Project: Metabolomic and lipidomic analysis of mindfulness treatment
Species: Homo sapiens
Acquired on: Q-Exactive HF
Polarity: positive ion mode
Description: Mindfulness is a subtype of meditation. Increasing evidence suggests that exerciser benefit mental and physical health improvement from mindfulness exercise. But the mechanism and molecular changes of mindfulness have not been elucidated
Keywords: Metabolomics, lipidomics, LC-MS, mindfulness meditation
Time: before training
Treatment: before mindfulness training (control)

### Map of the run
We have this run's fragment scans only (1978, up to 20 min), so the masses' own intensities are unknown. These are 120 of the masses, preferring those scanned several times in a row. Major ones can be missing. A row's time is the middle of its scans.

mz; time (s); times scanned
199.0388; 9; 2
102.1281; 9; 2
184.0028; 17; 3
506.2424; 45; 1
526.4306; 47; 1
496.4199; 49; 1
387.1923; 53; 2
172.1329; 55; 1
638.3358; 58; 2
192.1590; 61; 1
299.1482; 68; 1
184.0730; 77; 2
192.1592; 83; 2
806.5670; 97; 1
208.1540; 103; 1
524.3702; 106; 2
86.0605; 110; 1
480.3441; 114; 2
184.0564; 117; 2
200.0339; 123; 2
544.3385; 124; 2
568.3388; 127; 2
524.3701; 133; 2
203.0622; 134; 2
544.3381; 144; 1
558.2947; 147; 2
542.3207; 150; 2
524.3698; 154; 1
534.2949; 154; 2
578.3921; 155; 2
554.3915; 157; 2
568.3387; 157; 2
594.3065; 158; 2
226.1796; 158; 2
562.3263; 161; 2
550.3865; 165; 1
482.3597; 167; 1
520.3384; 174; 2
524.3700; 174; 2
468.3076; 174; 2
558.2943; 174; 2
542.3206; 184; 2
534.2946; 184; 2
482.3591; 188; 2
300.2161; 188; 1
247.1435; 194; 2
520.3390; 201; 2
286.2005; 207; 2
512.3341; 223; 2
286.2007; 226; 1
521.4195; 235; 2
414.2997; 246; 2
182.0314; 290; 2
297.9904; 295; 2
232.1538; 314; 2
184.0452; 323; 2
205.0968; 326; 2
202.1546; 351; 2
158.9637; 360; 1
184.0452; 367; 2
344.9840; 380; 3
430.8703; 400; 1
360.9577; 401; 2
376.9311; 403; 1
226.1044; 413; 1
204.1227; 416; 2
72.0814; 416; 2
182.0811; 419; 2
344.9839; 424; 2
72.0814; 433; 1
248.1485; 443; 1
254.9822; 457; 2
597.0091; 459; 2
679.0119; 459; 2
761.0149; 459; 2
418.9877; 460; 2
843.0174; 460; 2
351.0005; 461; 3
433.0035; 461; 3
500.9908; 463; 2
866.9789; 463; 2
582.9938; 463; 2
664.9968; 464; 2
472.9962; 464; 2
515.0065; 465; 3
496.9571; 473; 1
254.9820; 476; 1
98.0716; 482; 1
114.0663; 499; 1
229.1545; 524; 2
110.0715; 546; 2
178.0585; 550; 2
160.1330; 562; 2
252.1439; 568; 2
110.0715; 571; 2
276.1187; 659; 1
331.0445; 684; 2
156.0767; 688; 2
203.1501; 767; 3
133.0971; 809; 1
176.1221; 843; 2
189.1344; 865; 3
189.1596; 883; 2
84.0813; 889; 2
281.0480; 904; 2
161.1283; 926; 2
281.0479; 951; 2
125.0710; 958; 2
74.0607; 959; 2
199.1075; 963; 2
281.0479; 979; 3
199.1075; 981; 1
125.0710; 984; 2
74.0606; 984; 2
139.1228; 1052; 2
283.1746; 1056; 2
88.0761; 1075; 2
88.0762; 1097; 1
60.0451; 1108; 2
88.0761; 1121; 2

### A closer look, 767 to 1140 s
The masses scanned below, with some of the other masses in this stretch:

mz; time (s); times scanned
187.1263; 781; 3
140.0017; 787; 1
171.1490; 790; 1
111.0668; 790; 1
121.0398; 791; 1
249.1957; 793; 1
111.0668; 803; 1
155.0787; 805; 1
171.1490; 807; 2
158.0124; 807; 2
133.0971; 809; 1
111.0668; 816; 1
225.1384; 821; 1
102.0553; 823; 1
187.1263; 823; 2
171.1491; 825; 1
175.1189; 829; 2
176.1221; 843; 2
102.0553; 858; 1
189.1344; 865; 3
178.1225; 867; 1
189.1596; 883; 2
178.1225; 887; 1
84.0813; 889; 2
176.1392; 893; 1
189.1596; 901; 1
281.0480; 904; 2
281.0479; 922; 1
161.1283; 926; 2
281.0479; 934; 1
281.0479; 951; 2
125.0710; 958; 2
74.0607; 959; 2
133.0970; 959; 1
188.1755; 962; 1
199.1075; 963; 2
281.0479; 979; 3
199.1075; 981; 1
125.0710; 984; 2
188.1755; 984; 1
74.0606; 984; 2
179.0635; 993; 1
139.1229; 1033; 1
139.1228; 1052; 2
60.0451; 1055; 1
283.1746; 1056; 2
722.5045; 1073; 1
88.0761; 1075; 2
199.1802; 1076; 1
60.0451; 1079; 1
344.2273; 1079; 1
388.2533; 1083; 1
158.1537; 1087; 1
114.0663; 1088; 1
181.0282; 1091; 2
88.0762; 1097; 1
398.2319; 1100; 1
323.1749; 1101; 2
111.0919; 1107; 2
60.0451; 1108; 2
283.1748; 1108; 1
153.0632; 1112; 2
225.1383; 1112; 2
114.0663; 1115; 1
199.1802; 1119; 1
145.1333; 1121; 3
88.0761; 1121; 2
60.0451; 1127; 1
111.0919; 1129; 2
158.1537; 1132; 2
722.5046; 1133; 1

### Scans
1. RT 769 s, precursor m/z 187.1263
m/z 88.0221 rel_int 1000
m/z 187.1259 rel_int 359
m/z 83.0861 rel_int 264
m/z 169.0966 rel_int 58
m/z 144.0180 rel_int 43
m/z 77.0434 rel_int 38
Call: Ion C9H19N2S+, likely [M+H]+ of C9H18N2S; structure open. Estimated probability 0.91.
Possible structures for C9H18N2S [M+H]+ (probability):
- 3-cyclohexyl-1,1-dimethylthiourea, CN(C)C(=S)NC1CCCCC1: 23%
- 3-butyl-2,3,6,7-tetrahydro-1,4-thiazepin-5-amine, CCCCC1CSCCC(N)=N1: 4%
- not listed: 73%
Peaks:
- m/z 83.0861 C6H11+
- m/z 88.0221 C3H6NS+
- m/z 187.1259 C9H19N2S+ (precursor)

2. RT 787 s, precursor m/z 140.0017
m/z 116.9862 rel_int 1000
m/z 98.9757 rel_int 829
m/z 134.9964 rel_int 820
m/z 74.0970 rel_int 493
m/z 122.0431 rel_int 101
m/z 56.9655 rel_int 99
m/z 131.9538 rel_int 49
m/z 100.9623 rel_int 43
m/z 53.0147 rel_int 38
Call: Reads as inorganic or metal-containing ion. Estimated probability 0.80.

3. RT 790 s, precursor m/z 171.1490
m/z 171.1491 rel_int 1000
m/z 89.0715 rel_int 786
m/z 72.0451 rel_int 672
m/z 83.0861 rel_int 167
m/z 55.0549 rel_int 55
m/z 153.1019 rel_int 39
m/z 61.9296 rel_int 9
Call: Ion C9H19N2O+, likely [M+H]+ of C9H18N2O; structure open. Estimated probability 0.90.
Possible structures for C9H18N2O [M+H]+ (probability):
- 3-Cyclohexyl-1,1-dimethylurea, CN(C)C(=O)NC1CCCCC1: 28%
- not listed: 72%
Peaks:
- m/z 55.0549 C4H7+
- m/z 72.0451 C3H6NO+
- m/z 83.0861 C6H11+
- m/z 89.0715 C3H9N2O+
- m/z 171.1491 C9H19N2O+ (precursor)

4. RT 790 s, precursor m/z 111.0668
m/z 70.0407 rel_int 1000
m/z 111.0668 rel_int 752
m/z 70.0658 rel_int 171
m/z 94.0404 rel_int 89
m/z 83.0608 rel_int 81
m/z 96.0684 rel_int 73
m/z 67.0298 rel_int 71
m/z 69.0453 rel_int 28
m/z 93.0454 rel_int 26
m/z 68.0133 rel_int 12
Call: Composition C4H7N4+; not identified further. Estimated probability 0.99.
Peaks:
- m/z 67.0298 C3H3N2+
- m/z 94.0404 C4H4N3+
- m/z 111.0668 C4H7N4+ (precursor)

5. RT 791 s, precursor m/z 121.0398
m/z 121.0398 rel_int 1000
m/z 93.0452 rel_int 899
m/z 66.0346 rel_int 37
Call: Composition C6H5N2O+; not identified further. Estimated probability 1.00.
Possible structures for C6H4N2O [M+H]+ (probability):
- 2-formylpyrrole-1-carbonitrile, N#Cn1cccc1C=O: 4%
- pyrrolo[1,2-a]imidazol-5-one, O=C1C=Cc2nccn21: 4%
- 5-formyl-1H-pyrrole-2-carbonitrile, N#Cc1ccc(C=O)[nH]1: 4%
- not listed: 88%
Peaks:
- m/z 66.0346 C4H4N+
- m/z 93.0452 C5H5N2+
- m/z 121.0398 C6H5N2O+ (precursor)

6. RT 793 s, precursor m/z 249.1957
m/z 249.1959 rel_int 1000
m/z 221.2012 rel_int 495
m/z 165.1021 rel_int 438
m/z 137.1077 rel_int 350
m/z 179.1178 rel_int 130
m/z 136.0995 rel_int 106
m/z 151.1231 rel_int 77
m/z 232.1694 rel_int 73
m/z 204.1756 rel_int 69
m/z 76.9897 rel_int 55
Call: Composition C15H25N2O+; not identified further. Estimated probability 0.95.
Peaks:
- m/z 136.0995 C8H12N2+•
- m/z 137.1077 C8H13N2+
- m/z 151.1231 C9H15N2+
- m/z 165.1021 C9H13N2O+
- m/z 179.1178 C10H15N2O+
- m/z 204.1756 C14H22N+
- m/z 221.2012 C14H25N2+
- m/z 232.1694 C15H22NO+
- m/z 249.1959 C15H25N2O+ (precursor)

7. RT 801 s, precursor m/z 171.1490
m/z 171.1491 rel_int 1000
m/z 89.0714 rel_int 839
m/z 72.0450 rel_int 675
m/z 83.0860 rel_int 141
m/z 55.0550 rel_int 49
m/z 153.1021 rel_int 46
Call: Ion C9H19N2O+, likely [M+H]+ of C9H18N2O; structure open. Estimated probability 0.90.
Possible structures for C9H18N2O [M+H]+ (probability):
- 3-Cyclohexyl-1,1-dimethylurea, CN(C)C(=O)NC1CCCCC1: 28%
- not listed: 72%
Peaks:
- m/z 55.0550 C4H7+
- m/z 72.0450 C3H6NO+
- m/z 83.0860 C6H11+
- m/z 89.0714 C3H9N2O+
- m/z 171.1491 C9H19N2O+ (precursor)

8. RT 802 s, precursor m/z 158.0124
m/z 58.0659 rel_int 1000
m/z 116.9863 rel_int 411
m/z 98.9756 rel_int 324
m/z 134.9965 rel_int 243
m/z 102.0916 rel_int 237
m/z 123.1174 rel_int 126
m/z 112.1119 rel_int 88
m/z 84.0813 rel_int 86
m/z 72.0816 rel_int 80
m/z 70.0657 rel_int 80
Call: No formula scored well. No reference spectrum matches.

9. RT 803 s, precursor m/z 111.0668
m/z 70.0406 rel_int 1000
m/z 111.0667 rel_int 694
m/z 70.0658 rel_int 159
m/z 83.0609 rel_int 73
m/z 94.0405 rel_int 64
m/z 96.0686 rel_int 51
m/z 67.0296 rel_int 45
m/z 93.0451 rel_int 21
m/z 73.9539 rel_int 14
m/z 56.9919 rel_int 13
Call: Composition C4H7N4+; not identified further. Estimated probability 0.99.
Peaks:
- m/z 67.0296 C3H3N2+
- m/z 94.0405 C4H4N3+
- m/z 111.0667 C4H7N4+ (precursor)

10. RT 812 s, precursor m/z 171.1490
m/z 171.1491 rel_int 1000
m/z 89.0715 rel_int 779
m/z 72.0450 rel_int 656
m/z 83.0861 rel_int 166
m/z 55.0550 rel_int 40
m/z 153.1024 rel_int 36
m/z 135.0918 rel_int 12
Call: Ion C9H19N2O+, likely [M+H]+ of C9H18N2O; structure open. Estimated probability 0.90.
Possible structures for C9H18N2O [M+H]+ (probability):
- 3-Cyclohexyl-1,1-dimethylurea, CN(C)C(=O)NC1CCCCC1: 28%
- not listed: 72%
Peaks:
- m/z 55.0550 C4H7+
- m/z 72.0450 C3H6NO+
- m/z 83.0861 C6H11+
- m/z 89.0715 C3H9N2O+
- m/z 171.1491 C9H19N2O+ (precursor)

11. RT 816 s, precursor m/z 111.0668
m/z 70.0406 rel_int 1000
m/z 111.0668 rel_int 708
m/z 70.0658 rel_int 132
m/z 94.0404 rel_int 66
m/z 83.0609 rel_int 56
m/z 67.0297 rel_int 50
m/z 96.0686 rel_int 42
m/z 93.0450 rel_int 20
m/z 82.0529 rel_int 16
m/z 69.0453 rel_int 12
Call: Composition C4H7N4+; not identified further. Estimated probability 0.99.
Peaks:
- m/z 67.0297 C3H3N2+
- m/z 94.0404 C4H4N3+
- m/z 111.0668 C4H7N4+ (precursor)

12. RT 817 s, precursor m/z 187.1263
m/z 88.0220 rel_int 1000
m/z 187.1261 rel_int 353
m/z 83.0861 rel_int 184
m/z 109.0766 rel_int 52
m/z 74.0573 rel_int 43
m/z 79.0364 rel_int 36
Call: Ion C9H19N2S+, likely [M+H]+ of C9H18N2S; structure open. Estimated probability 0.91.
Possible structures for C9H18N2S [M+H]+ (probability):
- 3-cyclohexyl-1,1-dimethylthiourea, CN(C)C(=S)NC1CCCCC1: 22%
- N,4-diethyl-4-methyl-1,3-thiazinan-2-imine, CCN=C1NC(C)(CC)CCS1: 4%
- not listed: 74%
Peaks:
- m/z 83.0861 C6H11+
- m/z 88.0220 C3H6NS+
- m/z 109.0766 C6H9N2+
- m/z 187.1261 C9H19N2S+ (precursor)

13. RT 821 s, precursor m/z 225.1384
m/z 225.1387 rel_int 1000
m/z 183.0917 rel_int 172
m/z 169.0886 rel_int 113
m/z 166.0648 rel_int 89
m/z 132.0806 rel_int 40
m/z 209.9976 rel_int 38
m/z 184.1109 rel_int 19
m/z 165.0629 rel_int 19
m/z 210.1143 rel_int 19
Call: Ion C15H17N2+, likely [M+H]+ of C15H16N2; structure open. Estimated probability 0.87.
Peaks:
- m/z 132.0806 C9H10N+
- m/z 166.0648 C12H8N+
- m/z 169.0886 C12H11N+•
- m/z 183.0917 C12H11N2+
- m/z 225.1387 C15H17N2+ (precursor)

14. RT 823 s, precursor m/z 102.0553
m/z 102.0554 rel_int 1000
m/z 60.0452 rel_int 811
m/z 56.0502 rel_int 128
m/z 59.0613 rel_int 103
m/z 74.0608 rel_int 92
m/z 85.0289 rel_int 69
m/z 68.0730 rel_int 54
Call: Composition C4H8NO2+; not identified further. Estimated probability 0.92.
Peaks:
- m/z 56.0502 C3H6N+
- m/z 60.0452 C2H6NO+
- m/z 74.0608 C3H8NO+
- m/z 85.0289 C4H5O2+
- m/z 102.0554 C4H8NO2+ (precursor)

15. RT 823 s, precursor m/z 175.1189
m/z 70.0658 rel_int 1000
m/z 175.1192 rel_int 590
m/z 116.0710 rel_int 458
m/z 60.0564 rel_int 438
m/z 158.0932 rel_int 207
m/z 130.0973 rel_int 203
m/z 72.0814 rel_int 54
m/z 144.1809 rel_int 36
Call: Arginine, C6H14N4O2, [M+H]+, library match (level 2). SMILES N=C(N)NCCCC(N)C(=O)O. (Organic acids and derivatives / Carboxylic acids and derivatives).
Peaks:
- m/z 70.0658 C4H8N+
- m/z 116.0710 C5H10NO2+ from *CCCC(N)C(=O)O
- m/z 130.0973 C5H12N3O+
- m/z 158.0932 C6H12N3O2+
- m/z 175.1192 C6H15N4O2+ (precursor)

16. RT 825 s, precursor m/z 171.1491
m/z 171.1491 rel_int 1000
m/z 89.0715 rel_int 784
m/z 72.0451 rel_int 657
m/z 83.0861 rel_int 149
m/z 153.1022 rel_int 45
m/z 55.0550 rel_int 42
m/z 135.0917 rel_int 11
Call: Ion C9H19N2O+, likely [M+H]+ of C9H18N2O; structure open. Estimated probability 0.90.
Possible structures for C9H18N2O [M+H]+ (probability):
- 3-Cyclohexyl-1,1-dimethylurea, CN(C)C(=O)NC1CCCCC1: 28%
- not listed: 72%
Peaks:
- m/z 55.0550 C4H7+
- m/z 72.0451 C3H6NO+
- m/z 83.0861 C6H11+
- m/z 89.0715 C3H9N2O+
- m/z 171.1491 C9H19N2O+ (precursor)

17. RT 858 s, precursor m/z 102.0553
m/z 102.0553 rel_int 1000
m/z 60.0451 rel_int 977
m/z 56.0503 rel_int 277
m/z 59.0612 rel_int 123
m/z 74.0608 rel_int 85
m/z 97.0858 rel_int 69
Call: Composition C4H8NO2+; not identified further. Estimated probability 0.92.
Peaks:
- m/z 56.0503 C3H6N+
- m/z 60.0451 C2H6NO+
- m/z 74.0608 C3H8NO+
- m/z 102.0553 C4H8NO2+ (precursor)

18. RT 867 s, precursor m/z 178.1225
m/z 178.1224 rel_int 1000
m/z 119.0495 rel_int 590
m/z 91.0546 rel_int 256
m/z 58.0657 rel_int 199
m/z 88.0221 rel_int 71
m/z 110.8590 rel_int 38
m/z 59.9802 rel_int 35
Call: Composition C11H16NO+; not identified further. Estimated probability 1.00. Likely class: Benzene and substituted derivatives.
Possible structures for C11H16NO [M]+ (probability):
- (3-formylphenyl)methyl-trimethylazanium, C[N+](C)(C)Cc1cccc(C=O)c1: 18%
- (2-formylphenyl)methyl-trimethylazanium, C[N+](C)(C)Cc1ccccc1C=O: 18%
- trimethyl(phenacyl)azanium, C[N+](C)(C)CC(=O)c1ccccc1: 16%
- (4-formylphenyl)methyl-trimethylazanium, C[N+](C)(C)Cc1ccc(C=O)cc1: 4%
- not listed: 44%
Peaks:
- m/z 58.0657 C3H8N+
- m/z 91.0546 C7H7+
- m/z 119.0495 C8H7O+
- m/z 178.1224 C11H16NO+ (precursor)

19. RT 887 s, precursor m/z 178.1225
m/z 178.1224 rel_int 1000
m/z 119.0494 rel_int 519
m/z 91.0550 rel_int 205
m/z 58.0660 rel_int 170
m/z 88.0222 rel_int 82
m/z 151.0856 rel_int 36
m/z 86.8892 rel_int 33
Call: Composition C11H16NO+; not identified further. Estimated probability 1.00.
Possible structures for C11H16NO [M]+ (probability):
- (3-formylphenyl)methyl-trimethylazanium, C[N+](C)(C)Cc1cccc(C=O)c1: 18%
- (2-formylphenyl)methyl-trimethylazanium, C[N+](C)(C)Cc1ccccc1C=O: 18%
- trimethyl(phenacyl)azanium, C[N+](C)(C)CC(=O)c1ccccc1: 16%
- (4-formylphenyl)methyl-trimethylazanium, C[N+](C)(C)Cc1ccc(C=O)cc1: 4%
- not listed: 44%
Peaks:
- m/z 58.0660 C3H8N+
- m/z 91.0550 C7H7+
- m/z 119.0494 C8H7O+
- m/z 178.1224 C11H16NO+ (precursor)

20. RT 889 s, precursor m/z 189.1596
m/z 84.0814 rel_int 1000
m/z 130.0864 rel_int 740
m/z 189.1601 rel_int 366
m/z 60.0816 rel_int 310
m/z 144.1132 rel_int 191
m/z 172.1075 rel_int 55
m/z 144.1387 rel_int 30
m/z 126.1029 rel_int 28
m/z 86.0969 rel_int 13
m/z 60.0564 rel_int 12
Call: Composition C9H21N2O2+; not identified further. Estimated probability 1.00. Likely class: Carboxylic acids and derivatives.
Peaks:
- m/z 60.0816 C3H10N+
- m/z 84.0814 C5H10N+
- m/z 130.0864 C6H12NO2+
- m/z 189.1601 C9H21N2O2+ (precursor)

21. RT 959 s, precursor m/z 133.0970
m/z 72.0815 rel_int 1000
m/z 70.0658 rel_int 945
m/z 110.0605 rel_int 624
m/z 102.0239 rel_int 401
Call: Ion C5H13N2O2+, likely [M+H]+ of C5H12N2O2; structure open. Estimated probability 0.94.
Possible structures for C5H12N2O2 [M+H]+ (probability):
- Ornithine, NCCCC(N)C(=O)O: 27%
- N-hydroxy-2-methyl-2-(methylamino)propanamide, CNC(C)(C)C(=O)NO: 4%
- not listed: 69%
Peaks:
- m/z 70.0658 C4H8N+
- m/z 72.0815 C4H10N+

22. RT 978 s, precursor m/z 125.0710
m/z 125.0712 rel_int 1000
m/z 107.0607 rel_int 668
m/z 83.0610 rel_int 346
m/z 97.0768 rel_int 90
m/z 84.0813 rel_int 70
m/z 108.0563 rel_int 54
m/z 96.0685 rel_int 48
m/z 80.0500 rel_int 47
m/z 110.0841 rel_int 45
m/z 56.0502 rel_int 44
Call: Ion C6H9N2O+, likely [M+H]+ of C6H8N2O; structure open. Estimated probability 0.86.
Peaks:
- m/z 56.0502 C3H6N+
- m/z 80.0500 C5H6N+
- m/z 83.0610 C4H7N2+
- m/z 97.0768 C5H9N2+
- m/z 107.0607 C6H7N2+
- m/z 125.0712 C6H9N2O+ (precursor)

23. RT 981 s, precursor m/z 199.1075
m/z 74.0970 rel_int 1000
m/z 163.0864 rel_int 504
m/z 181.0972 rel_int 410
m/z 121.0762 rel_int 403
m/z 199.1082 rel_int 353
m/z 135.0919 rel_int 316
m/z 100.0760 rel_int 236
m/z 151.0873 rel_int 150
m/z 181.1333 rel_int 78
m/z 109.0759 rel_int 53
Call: Ion C9H15N2O3+, likely [M+H]+ of C9H14N2O3; structure open. Estimated probability 0.92.
Possible structures for C9H14N2O3 [M+H]+ (probability):
- 2-Methyl-3-(2',3',4'-trihydroxybutyl)pyrazine, Cc1nccnc1CC(O)C(O)CO: 48%
- 4-(6-methylpyrazin-2-yl)butane-1,2,3-triol, Cc1cncc(CC(O)C(O)CO)n1: 9%
- not listed: 43%
Peaks:
- m/z 74.0970 C4H12N+
- m/z 100.0760 C5H10NO+
- m/z 109.0759 C6H9N2+
- m/z 121.0762 C7H9N2+
- m/z 135.0919 C8H11N2+
- m/z 151.0873 C8H11N2O+
- m/z 163.0864 C9H11N2O+
- m/z 181.0972 C9H13N2O2+
- m/z 199.1082 C9H15N2O3+ (precursor)

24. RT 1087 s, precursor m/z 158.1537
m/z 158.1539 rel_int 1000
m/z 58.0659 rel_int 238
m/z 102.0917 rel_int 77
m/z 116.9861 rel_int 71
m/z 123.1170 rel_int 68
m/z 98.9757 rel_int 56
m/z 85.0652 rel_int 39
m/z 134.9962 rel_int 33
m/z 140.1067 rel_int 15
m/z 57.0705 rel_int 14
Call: [M+H]+ of C9H19NO, probably 2,2,6,6-Tetramethyl-4-piperidinol, CC1(C)CC(O)CC(C)(C)N1. Estimated probability 0.74.
Possible structures for C9H19NO [M+H]+ (probability):
- 2,2,6,6-Tetramethyl-4-piperidinol, CC1(C)CC(O)CC(C)(C)N1: 74%
- not listed: 26%
Peaks:
- m/z 57.0705 C4H9+
- m/z 58.0659 C3H8N+
- m/z 85.0652 C5H9O+
- m/z 102.0917 C5H12NO+
- m/z 123.1170 C9H15+
- m/z 158.1539 C9H20NO+ (precursor)

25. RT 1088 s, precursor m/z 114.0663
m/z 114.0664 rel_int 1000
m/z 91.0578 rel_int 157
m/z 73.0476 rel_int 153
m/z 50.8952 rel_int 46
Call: Reads as siloxane background ion. Estimated probability 0.95.

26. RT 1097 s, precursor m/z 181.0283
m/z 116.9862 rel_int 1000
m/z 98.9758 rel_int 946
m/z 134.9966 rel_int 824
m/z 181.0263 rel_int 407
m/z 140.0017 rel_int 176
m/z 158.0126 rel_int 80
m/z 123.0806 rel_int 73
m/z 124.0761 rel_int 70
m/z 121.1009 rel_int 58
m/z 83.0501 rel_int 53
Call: Probably not a sample metabolite as such: calcium adduct ion, CaC6H9N2O2+. Estimated probability 0.89.

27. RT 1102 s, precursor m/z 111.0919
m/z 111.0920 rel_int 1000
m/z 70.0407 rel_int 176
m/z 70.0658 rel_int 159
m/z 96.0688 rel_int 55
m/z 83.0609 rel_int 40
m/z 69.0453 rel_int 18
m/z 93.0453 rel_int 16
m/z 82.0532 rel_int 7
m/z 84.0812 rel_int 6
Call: Best ion formula, uncertain: C6H11N2+. Estimated probability 0.80.
Peaks:
- m/z 69.0453 C3H5N2+
- m/z 70.0658 C4H8N+
- m/z 83.0609 C4H7N2+
- m/z 111.0920 C6H11N2+ (precursor)

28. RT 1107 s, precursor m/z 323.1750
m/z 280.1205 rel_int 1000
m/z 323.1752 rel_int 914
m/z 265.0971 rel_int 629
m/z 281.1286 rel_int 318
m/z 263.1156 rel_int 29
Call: [M+H]+ of C20H22N2O2, probably 1,4-Bis(N-isopropylamino)anthraquinone, CC(C)Nc1ccc(NC(C)C)c2c1C(=O)c1ccccc1C2=O. Estimated probability 0.82. Likely class: Anthracenes.
Possible structures for C20H22N2O2 [M+H]+ (probability):
- 1,4-Bis(N-isopropylamino)anthraquinone, CC(C)Nc1ccc(NC(C)C)c2c1C(=O)c1ccccc1C2=O: 82%
- not listed: 18%
Peaks:
- m/z 265.0971 C16H13N2O2+
- m/z 280.1205 C17H16N2O2+•
- m/z 281.1286 C17H17N2O2+
- m/z 323.1752 C20H23N2O2+ (precursor)

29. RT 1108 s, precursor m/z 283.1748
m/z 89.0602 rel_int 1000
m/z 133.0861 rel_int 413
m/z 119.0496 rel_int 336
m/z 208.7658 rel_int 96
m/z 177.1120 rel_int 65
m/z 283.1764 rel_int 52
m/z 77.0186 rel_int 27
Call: [M+H]+ of C12H26O7, probably Hexaethylene glycol, OCCOCCOCCOCCOCCOCCO. Estimated probability 0.80. Likely class: Organooxygen compounds.
Possible structures for C12H26O7 [M+H]+ (probability):
- Hexaethylene glycol, OCCOCCOCCOCCOCCOCCO: 80%
- not listed: 20%
Peaks:
- m/z 89.0602 C4H9O2+ from *CCOCCO
- m/z 119.0496 C8H7O+
- m/z 133.0861 C6H13O3+ from *CCOCCOCCO
- m/z 177.1120 C8H17O4+ from *CCOCCOCCOCCO
- m/z 283.1764 C12H27O7+ (precursor)

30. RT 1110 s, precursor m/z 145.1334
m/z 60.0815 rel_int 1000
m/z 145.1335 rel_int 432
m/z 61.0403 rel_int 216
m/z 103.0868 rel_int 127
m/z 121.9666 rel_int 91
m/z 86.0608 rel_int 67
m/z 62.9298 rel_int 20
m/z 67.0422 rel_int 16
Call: Tentatively 1,3-Dipropan-2-ylurea, CC(C)NC(=O)NC(C)C or a related isomer (C7H16N2O, [M+H]+). Estimated probability 0.63. Likely class: Organic carbonic acids and derivatives.
Possible structures for C7H16N2O [M+H]+ (probability):
- 1,3-Dipropan-2-ylurea, CC(C)NC(=O)NC(C)C: 50%
- not listed: 50%
Peaks:
- m/z 60.0815 C3H10N+
- m/z 86.0608 C4H8NO+
- m/z 103.0868 C4H11N2O+
- m/z 145.1335 C7H17N2O+ (precursor)

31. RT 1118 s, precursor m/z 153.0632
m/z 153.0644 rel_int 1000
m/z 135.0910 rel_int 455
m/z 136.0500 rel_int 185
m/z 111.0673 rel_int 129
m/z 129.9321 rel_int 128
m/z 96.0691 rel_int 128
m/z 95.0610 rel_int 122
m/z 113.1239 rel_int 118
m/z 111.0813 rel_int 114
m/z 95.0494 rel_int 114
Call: No formula scored well. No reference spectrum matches.

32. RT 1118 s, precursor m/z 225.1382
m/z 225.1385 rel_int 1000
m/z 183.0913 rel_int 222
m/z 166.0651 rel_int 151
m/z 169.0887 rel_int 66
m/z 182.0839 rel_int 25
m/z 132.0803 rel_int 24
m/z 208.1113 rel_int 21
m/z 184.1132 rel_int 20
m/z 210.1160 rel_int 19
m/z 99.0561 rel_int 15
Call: Ion C15H17N2+, likely [M+H]+ of C15H16N2; structure open. Estimated probability 0.88.
Peaks:
- m/z 132.0803 C9H10N+
- m/z 166.0651 C12H8N+
- m/z 169.0887 C12H11N+•
- m/z 182.0839 C12H10N2+•
- m/z 183.0913 C12H11N2+
- m/z 184.1132 C13H14N+
- m/z 225.1385 C15H17N2+ (precursor)

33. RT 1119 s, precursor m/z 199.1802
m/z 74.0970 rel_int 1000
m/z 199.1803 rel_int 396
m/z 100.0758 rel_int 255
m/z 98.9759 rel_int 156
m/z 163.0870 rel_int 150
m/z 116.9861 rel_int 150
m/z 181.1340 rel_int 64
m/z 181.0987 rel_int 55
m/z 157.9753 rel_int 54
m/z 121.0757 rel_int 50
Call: Ion C11H23N2O+, likely [M+H]+ of C11H22N2O; structure open. Estimated probability 0.91. Likely class: Organic carbonic acids and derivatives. A better scan would help confirm this.
Possible structures for C11H22N2O [M+H]+ (probability):
- 3-cyclohexyl-1,1-diethylurea, CCN(CC)C(=O)NC1CCCCC1: 15%
- 3-(cyclopentylmethyl)-1,1-diethylurea, CCN(CC)C(=O)NCC1CCCC1: 5%
- not listed: 80%
Peaks:
- m/z 74.0970 C4H12N+
- m/z 100.0758 C5H10NO+
- m/z 199.1803 C11H23N2O+ (precursor)

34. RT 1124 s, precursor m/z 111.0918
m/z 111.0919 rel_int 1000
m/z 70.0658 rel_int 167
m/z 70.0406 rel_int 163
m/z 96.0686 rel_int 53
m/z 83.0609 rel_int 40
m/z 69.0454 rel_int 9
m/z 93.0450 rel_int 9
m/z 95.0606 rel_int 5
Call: Best ion formula, uncertain: C6H11N2+. Estimated probability 0.80.
Peaks:
- m/z 69.0454 C3H5N2+
- m/z 70.0658 C4H8N+
- m/z 83.0609 C4H7N2+
- m/z 111.0919 C6H11N2+ (precursor)

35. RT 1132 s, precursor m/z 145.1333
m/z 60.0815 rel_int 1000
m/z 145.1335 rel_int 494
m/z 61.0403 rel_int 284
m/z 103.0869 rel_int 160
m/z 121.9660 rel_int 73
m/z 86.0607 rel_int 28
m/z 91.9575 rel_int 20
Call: Tentatively 1,3-Dipropan-2-ylurea, CC(C)NC(=O)NC(C)C or a related isomer (C7H16N2O, [M+H]+). Estimated probability 0.63. Likely class: Organic carbonic acids and derivatives.
Possible structures for C7H16N2O [M+H]+ (probability):
- 1,3-Dipropan-2-ylurea, CC(C)NC(=O)NC(C)C: 50%
- not listed: 50%
Peaks:
- m/z 60.0815 C3H10N+
- m/z 103.0869 C4H11N2O+
- m/z 145.1335 C7H17N2O+ (precursor)

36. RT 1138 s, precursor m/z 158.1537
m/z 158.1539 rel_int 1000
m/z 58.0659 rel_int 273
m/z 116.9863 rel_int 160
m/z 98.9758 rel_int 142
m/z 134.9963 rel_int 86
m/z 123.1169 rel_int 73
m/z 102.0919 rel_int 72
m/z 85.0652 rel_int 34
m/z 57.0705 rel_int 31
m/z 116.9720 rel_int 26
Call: Tentatively 2,2,6,6-Tetramethyl-4-piperidinol, CC1(C)CC(O)CC(C)(C)N1 or a related isomer (C9H19NO, [M+H]+). Estimated probability 0.50.
Possible structures for C9H19NO [M+H]+ (probability):
- 2,2,6,6-Tetramethyl-4-piperidinol, CC1(C)CC(O)CC(C)(C)N1: 36%
- not listed: 64%
Peaks:
- m/z 57.0705 C4H9+
- m/z 58.0659 C3H8N+
- m/z 85.0652 C5H9O+
- m/z 102.0919 C5H12NO+
- m/z 123.1169 C9H15+
- m/z 158.1539 C9H20NO+ (precursor)

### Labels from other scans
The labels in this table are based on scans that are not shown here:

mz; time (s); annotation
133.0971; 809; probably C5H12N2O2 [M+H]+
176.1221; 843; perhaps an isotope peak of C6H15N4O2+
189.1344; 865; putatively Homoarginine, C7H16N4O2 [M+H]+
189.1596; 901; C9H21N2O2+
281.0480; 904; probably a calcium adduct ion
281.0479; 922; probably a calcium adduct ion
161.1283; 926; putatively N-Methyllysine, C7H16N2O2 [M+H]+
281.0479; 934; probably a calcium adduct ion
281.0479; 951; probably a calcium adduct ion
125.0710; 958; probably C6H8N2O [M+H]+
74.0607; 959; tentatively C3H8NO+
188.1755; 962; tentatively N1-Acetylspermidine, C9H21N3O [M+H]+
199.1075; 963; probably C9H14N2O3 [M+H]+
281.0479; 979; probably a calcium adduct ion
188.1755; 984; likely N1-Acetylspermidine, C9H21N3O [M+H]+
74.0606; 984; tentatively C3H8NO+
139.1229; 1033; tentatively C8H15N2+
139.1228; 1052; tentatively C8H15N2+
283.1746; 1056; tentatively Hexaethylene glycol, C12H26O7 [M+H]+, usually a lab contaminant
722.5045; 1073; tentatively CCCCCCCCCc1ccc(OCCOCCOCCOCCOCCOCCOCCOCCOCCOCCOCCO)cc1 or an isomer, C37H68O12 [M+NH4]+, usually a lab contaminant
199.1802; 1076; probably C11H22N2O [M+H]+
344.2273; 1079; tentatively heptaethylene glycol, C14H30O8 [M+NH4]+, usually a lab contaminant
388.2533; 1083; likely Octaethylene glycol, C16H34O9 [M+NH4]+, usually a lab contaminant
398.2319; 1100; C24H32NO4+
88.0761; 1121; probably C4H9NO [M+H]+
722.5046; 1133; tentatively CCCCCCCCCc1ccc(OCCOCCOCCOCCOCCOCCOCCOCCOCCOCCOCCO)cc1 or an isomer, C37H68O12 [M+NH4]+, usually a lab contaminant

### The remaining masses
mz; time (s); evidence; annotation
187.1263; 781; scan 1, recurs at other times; probably C9H18N2S [M+H]+ (perhaps background, or a peak's tail)
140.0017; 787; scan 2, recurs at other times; probably an inorganic or metal-containing ion (perhaps background, or a peak's tail)
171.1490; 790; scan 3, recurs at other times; probably C9H18N2O [M+H]+ (perhaps background, or a peak's tail)
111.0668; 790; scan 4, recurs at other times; C4H7N4+ (perhaps background, or a peak's tail)
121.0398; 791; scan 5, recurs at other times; C6H5N2O+ (perhaps background, or a peak's tail)
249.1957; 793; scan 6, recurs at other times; C15H25N2O+ (perhaps background, or a peak's tail)
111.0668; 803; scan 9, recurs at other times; C4H7N4+ (perhaps background, or a peak's tail)
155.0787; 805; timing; probably [M+Na]+ of the molecule that gives 133.0971 (C5H12N2O2)
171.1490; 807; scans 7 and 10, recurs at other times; probably C9H18N2O [M+H]+ (perhaps background, or a peak's tail)
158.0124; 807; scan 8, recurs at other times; unknown (perhaps background, or a peak's tail)
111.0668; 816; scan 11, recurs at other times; C4H7N4+ (perhaps background, or a peak's tail)
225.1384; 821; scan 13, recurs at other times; probably C15H16N2 [M+H]+ (perhaps background, or a peak's tail)
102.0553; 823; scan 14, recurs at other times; C4H8NO2+ (perhaps background, or a peak's tail)
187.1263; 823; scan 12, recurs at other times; probably C9H18N2S [M+H]+ (perhaps background, or a peak's tail)
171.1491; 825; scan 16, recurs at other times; probably C9H18N2O [M+H]+ (perhaps background, or a peak's tail)
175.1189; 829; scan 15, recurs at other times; putatively Arginine, C6H14N4O2 [M+H]+ (perhaps background, or a peak's tail)
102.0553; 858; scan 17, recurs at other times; C4H8NO2+ (perhaps background, or a peak's tail)
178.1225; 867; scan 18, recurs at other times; C11H16NO+ (perhaps background, or a peak's tail)
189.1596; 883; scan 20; C9H21N2O2+
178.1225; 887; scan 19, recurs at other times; C11H16NO+ (perhaps background, or a peak's tail)
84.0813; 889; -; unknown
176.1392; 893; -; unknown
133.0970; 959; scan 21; probably C5H12N2O2 [M+H]+
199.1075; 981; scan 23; probably C9H14N2O3 [M+H]+
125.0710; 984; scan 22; probably C6H8N2O [M+H]+
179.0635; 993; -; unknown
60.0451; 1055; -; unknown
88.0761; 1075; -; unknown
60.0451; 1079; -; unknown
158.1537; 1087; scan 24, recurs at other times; likely 2,2,6,6-Tetramethyl-4-piperidinol, C9H19NO [M+H]+, usually a lab contaminant (perhaps background, or a peak's tail)
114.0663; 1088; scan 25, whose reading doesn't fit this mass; unknown
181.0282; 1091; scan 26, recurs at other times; probably a calcium adduct ion (perhaps background, or a peak's tail)
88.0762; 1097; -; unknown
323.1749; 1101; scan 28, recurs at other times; likely 1,4-Bis(N-isopropylamino)anthraquinone, C20H22N2O2 [M+H]+, usually a lab contaminant (perhaps background, or a peak's tail)
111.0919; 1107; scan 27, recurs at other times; tentatively C6H11N2+ (perhaps background, or a peak's tail)
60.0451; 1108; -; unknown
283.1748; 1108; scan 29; likely Hexaethylene glycol, C12H26O7 [M+H]+, usually a lab contaminant
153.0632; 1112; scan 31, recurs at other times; unknown (perhaps background, or a peak's tail)
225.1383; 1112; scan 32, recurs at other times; probably C15H16N2 [M+H]+ (perhaps background, or a peak's tail)
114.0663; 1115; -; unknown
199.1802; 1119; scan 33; probably C11H22N2O [M+H]+
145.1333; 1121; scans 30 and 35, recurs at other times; tentatively 1,3-Dipropan-2-ylurea or an isomer, C7H16N2O [M+H]+, usually a lab contaminant (perhaps background, or a peak's tail)
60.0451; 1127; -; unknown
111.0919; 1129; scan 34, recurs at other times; tentatively C6H11N2+ (perhaps background, or a peak's tail)
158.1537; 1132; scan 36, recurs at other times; tentatively 2,2,6,6-Tetramethyl-4-piperidinol or an isomer, C9H19NO [M+H]+, usually a lab contaminant (perhaps background, or a peak's tail)

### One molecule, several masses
- At 809 s, 2 masses probably come from one molecule, C5H12N2O2: 133.0971 [M+H]+ and 155.0787 [M+Na]+.